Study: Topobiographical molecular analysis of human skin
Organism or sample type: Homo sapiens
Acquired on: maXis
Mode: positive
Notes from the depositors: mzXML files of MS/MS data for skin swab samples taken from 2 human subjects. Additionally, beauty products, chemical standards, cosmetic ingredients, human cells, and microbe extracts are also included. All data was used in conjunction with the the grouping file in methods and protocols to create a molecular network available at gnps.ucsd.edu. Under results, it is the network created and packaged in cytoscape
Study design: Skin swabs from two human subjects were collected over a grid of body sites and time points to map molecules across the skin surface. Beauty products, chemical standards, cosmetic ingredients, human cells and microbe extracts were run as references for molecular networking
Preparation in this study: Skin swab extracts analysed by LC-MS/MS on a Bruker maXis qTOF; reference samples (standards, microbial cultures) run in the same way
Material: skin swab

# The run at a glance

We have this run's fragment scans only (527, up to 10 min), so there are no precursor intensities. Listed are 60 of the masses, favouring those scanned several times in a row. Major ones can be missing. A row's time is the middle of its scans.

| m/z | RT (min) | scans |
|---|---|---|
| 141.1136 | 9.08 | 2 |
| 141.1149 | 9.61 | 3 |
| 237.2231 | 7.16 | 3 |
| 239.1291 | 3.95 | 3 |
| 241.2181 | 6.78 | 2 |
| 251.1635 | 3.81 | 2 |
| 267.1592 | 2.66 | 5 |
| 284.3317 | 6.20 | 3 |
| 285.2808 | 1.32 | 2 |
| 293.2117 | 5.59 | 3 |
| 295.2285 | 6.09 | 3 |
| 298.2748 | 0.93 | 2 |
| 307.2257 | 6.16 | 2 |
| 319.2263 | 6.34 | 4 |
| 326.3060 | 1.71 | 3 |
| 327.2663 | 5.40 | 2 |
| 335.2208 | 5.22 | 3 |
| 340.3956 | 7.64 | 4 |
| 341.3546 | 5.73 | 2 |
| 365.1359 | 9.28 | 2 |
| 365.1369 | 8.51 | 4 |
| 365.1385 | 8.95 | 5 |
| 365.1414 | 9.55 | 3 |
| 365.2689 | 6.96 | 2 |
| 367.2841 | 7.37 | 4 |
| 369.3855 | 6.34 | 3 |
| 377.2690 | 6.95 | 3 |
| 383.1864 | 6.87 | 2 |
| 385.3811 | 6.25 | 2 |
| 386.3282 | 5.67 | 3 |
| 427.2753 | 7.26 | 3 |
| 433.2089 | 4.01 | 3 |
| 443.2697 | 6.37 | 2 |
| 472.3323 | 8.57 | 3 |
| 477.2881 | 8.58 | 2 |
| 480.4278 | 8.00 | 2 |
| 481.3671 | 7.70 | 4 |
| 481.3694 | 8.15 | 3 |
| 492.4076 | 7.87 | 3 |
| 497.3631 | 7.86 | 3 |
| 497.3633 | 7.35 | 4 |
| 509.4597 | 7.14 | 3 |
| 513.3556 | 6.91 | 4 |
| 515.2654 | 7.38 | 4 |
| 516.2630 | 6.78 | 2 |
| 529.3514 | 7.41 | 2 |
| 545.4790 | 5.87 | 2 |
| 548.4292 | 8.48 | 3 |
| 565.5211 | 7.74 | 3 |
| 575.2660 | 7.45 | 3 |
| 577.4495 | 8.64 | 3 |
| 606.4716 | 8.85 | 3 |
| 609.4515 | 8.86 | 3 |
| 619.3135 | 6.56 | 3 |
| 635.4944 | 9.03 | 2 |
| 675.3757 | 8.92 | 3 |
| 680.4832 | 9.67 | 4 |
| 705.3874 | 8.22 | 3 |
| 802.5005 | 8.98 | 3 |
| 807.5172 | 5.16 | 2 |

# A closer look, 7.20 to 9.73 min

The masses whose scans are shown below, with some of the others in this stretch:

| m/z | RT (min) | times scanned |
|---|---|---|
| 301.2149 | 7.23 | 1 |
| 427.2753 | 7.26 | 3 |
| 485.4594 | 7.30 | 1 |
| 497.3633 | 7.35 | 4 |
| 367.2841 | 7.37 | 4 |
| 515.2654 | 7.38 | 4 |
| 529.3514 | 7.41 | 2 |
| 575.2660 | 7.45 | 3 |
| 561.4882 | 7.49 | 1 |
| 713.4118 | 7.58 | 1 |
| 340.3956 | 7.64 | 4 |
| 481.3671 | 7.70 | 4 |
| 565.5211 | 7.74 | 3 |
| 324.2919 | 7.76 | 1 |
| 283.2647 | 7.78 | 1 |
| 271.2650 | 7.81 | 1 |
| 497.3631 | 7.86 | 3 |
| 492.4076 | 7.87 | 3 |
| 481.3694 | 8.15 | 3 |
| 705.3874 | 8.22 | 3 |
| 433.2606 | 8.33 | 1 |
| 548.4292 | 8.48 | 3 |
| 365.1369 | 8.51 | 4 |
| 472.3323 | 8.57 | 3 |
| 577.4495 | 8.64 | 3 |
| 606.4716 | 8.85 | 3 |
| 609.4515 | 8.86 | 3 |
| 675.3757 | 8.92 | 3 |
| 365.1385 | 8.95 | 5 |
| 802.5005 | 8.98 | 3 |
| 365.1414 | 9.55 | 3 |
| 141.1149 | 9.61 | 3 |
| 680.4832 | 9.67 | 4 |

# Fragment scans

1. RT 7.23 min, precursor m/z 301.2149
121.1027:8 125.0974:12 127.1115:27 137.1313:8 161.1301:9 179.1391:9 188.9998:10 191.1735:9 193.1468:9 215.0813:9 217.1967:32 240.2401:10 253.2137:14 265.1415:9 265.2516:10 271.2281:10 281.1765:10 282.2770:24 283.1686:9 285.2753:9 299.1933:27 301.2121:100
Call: Best ion formula, uncertain: C18H30NaO2+. Another ion of the same compound would help confirm this.

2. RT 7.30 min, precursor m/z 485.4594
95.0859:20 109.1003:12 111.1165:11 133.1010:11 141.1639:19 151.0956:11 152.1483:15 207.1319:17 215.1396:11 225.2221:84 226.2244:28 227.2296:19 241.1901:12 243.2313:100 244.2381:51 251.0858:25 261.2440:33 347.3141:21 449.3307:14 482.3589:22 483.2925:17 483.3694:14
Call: Best ion formula, uncertain: C30H61O4+. This scan alone may not settle the call. Confidence 0.72.
Peak formulas, by exact mass:
- 95.0859 C7H11+
- 109.1003 C8H13+
- 111.1165 C8H15+
- 133.1010 C10H13+
- 141.1639 C10H21+
- 151.0956 C6H15O4+
- 225.2221 C15H29O+
- 243.2313 C15H31O2+
- 261.2440 C15H33O3+
- 347.3141 C20H43O4+

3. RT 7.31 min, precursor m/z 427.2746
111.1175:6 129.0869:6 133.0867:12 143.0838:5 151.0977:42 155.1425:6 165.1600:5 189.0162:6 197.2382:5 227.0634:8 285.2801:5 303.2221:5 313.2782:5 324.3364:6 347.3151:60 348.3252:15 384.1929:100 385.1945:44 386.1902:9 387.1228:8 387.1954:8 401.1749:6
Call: Ion formula C20H43O7S+; adduct and structure open. This scan alone may not settle the call. Some main peaks are unassigned, so the spectrum may be mixed.

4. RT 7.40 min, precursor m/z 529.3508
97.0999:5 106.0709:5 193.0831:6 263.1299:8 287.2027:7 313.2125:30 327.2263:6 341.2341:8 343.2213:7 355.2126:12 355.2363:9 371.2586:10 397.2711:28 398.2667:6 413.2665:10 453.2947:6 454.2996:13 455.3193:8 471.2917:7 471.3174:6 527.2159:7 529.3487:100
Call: Best ion formula, uncertain: C24H53N2O8S+. Another ion of the same compound would help confirm this. Confidence 0.68.
Peak formulas, by exact mass:
- 97.0999 C7H13+
- 263.1299 C12H23O4S+
- 287.2027 C16H31O2S+
- 355.2126 C16H35O6S+
- 371.2586 C21H39O3S+
- 398.2667 C22H40NO3S+
- 453.2947 C21H45N2O6S+ (loss of C3H8O2)
- 471.2917 C22H47O8S+ (loss of C2H6N2)
- 529.3487 precursor

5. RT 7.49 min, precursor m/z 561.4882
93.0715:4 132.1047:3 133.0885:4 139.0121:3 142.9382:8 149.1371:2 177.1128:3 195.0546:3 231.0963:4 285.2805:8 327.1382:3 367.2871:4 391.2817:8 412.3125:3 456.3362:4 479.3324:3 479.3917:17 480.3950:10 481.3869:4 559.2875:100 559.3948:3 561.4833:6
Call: Best ion formula, uncertain: C36H65O4+. Another ion of the same compound would help confirm this. Some main peaks are unassigned, so the spectrum may be mixed.

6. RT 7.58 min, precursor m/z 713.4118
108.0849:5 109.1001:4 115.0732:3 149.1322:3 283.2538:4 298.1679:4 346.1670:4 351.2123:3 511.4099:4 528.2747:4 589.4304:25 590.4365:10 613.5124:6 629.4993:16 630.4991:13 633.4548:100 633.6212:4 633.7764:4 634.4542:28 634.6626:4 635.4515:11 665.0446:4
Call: [M+Na]+ of C32H66O13S; a weak lead is CCCCCCCCCCCCCCOCCOCCOCCOCCOCCOCCOCCOCCOCCOS(=O)(=O)O or something close to it. Confidence 0.61.
Peak formulas, by exact mass:
- 109.1001 C8H13+
- 589.4304 C30H62NaO9+
- 633.4548 C32H66NaO10+ (loss of SO3)

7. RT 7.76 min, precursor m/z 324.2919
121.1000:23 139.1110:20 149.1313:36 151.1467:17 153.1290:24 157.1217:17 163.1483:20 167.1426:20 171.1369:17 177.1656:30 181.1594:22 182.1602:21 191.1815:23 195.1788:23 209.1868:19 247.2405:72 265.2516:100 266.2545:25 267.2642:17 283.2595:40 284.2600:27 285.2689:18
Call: Best ion formula, uncertain: C20H38NO2+. Confidence 0.64.
Peak formulas, by exact mass:
- 121.1000 C9H13+
- 139.1110 C9H15O+
- 149.1313 C11H17+
- 151.1467 C11H19+
- 157.1217 C9H17O2+
- 163.1483 C12H19+
- 167.1426 C11H19O+
- 171.1369 C10H19O2+
- 181.1594 C12H21O+
- 209.1868 C14H25O+
- 247.2405 C18H31+ (loss of C2H7NO2)
- 265.2516 C18H33O+ (loss of C2H5NO)
- 267.2642 C18H35O+ (loss of C2H3NO)
- 283.2595 C18H35O2+ (loss of C2H3N)
- 284.2600 C17H34NO2+ (loss of C3H4)

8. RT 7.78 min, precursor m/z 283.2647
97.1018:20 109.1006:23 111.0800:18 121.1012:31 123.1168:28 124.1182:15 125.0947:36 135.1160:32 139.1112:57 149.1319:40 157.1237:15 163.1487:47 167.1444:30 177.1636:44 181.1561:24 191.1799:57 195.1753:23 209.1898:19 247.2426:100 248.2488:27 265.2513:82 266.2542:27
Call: C18H35O2+; most likely C18H34O2 as [M+H]+. No structure assigned. Confidence 0.99.
Peak formulas, by exact mass:
- 97.1018 C7H13+
- 109.1006 C8H13+
- 111.0800 C7H11O+
- 121.1012 C9H13+
- 123.1168 C9H15+
- 125.0947 C8H13O+
- 135.1160 C10H15+
- 139.1112 C9H15O+
- 149.1319 C11H17+
- 181.1561 C12H21O+
- 195.1753 C13H23O+ (loss of C5H12O)
- 209.1898 C14H25O+ (loss of C4H10O)
- 247.2426 C18H31+ (loss of 2 H2O)
- 265.2513 C18H33O+ (loss of H2O)

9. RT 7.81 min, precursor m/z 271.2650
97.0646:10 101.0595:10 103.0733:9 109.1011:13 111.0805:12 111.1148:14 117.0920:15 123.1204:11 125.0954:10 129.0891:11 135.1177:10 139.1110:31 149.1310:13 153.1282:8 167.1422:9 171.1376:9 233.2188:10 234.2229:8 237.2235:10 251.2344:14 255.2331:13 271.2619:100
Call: Best ion formula, uncertain: C17H35O2+. Confidence 0.63.
Peak formulas, by exact mass:
- 97.0646 C6H9O+
- 101.0595 C5H9O2+
- 103.0733 C5H11O2+
- 109.1011 C8H13+
- 111.0805 C7H11O+
- 111.1148 C8H15+
- 117.0920 C6H13O2+
- 125.0954 C8H13O+
- 129.0891 C7H13O2+
- 135.1177 C10H15+
- 139.1110 C9H15O+
- 149.1310 C11H17+
- 171.1376 C10H19O2+
- 255.2331 C16H31O2+ (loss of CH4)
- 271.2619 precursor
Possible structures for C17H34O2 [M+H]+ (probability):
- 0.17 Methyl hexadecanoate, CCCCCCCCCCCCCCCC(=O)OC
- 0.83 none of these

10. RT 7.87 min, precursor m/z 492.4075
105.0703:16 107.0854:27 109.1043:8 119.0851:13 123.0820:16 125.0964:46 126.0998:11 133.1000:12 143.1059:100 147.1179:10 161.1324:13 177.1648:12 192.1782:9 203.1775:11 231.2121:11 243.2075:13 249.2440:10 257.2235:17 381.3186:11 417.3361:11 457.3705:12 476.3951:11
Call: Best ion formula, uncertain: C30H54NO4+. This scan alone may not settle the call. Confidence 0.70.
Peak formulas, by exact mass:
- 105.0703 C8H9+
- 107.0854 C8H11+
- 119.0851 C9H11+
- 125.0964 C8H13O+
- 133.1000 C10H13+
- 143.1059 C8H15O2+
- 147.1179 C11H15+
- 161.1324 C12H17+
- 177.1648 C13H21+
- 203.1775 C15H23+
- 231.2121 C17H27+
- 243.2075 C18H27+
- 257.2235 C19H29+
- 417.3361 C27H45O3+ (loss of C3H9NO)
- 457.3705 C30H49O3+ (loss of H2O + NH3)

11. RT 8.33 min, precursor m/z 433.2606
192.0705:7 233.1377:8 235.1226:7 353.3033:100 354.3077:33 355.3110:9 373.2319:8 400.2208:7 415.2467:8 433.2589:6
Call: [M+Na]+ of C20H42O6S; a weak lead is 2-(2-hexadecoxyethoxy)ethyl hydrogen sulfate, CCCCCCCCCCCCCCCCOCCOCCOS(=O)(=O)O or something close to it. Confidence 0.51.
Peak formulas, by exact mass:
- 233.1377 C11H21O5+
- 353.3033 C20H42NaO3+ (loss of SO3)
- 373.2319 C18H38NaO4S+ (loss of C2H4O2)
- 415.2467 C20H40NaO5S+ (loss of H2O)
- 433.2589 precursor

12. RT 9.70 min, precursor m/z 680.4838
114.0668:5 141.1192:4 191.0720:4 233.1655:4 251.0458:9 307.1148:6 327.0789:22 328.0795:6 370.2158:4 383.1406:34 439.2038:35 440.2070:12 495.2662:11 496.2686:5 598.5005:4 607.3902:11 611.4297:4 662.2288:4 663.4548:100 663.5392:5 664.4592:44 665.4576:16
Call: [M+NH4]+ of C42H63O4P, probably Tris(2,4-di-tert-butylphenyl)phosphate, CC(C)(C)c1ccc(OP(=O)(Oc2ccc(C(C)(C)C)cc2C(C)(C)C)Oc2ccc(C(C)(C)C)cc2C(C)(C)C)c(C(C)(C)C)c1. Confidence 0.81.
Peak formulas, by exact mass:
- 383.1406 C22H24O4P+
- 439.2038 C26H32O4P+
- 495.2662 C30H40O4P+
- 598.5005 C42H64NO+ (loss of H3O3P)
- 607.3902 C38H56O4P+ (loss of C4H11N)
- 663.4548 C42H64O4P+ (loss of NH3)
Possible structures for C42H63O4P [M+NH4]+ (probability):
- 0.81 Tris(2,4-di-tert-butylphenyl)phosphate, CC(C)(C)c1ccc(OP(=O)(Oc2ccc(C(C)(C)C)cc2C(C)(C)C)Oc2ccc(C(C)(C)C)cc2C(C)(C)C)c(C(C)(C)C)c1
- 0.19 none of these

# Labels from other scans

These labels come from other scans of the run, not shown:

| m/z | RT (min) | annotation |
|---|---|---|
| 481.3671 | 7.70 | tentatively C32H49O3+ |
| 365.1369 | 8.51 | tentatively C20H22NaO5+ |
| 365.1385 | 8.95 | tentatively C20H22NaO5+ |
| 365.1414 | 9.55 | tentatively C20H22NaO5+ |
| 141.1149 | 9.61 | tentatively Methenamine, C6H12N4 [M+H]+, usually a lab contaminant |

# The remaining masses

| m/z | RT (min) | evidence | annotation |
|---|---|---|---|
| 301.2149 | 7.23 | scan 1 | tentatively C18H30NaO2+ |
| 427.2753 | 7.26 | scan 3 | probably C20H43O7S+ (the spectrum may be mixed) |
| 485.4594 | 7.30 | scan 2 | tentatively C30H61O4+ |
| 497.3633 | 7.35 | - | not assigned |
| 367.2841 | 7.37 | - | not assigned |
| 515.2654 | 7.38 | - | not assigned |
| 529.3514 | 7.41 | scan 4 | tentatively C24H53N2O8S+ |
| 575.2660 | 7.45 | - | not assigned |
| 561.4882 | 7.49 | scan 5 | tentatively C36H65O4+ (the spectrum may be mixed) |
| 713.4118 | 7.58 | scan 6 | tentatively CCCCCCCCCCCCCCOCCOCCOCCOCCOCCOCCOCCOCCOCCOS(=O)(=O)O or an isomer, C32H66O13S [M+Na]+, usually a lab contaminant |
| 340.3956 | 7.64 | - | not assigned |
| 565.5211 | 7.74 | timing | probably [2M+H]+ of the molecule that gives 283.2647 (C18H34O2) |
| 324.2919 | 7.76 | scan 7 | tentatively C20H38NO2+ |
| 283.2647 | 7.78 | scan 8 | probably C18H34O2 [M+H]+ |
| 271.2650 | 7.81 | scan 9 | tentatively C17H35O2+ |
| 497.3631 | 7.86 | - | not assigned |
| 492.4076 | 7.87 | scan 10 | tentatively C30H54NO4+ |
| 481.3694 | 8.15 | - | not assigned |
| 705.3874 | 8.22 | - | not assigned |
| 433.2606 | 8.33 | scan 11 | tentatively 2-(2-hexadecoxyethoxy)ethyl hydrogen sulfate or an isomer, C20H42O6S [M+Na]+, usually a lab contaminant |
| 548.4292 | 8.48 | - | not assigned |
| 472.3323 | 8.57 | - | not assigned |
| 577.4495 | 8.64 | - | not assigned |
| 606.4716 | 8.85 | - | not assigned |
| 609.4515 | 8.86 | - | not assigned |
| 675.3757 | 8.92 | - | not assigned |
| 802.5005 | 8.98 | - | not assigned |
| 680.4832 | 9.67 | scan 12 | likely Tris(2,4-di-tert-butylphenyl)phosphate, C42H63O4P [M+NH4]+, usually a lab contaminant |

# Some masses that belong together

- At 7.78 min, 2 masses probably come from one molecule, C18H34O2: 283.2647 [M+H]+ and 565.5211 [2M+H]+.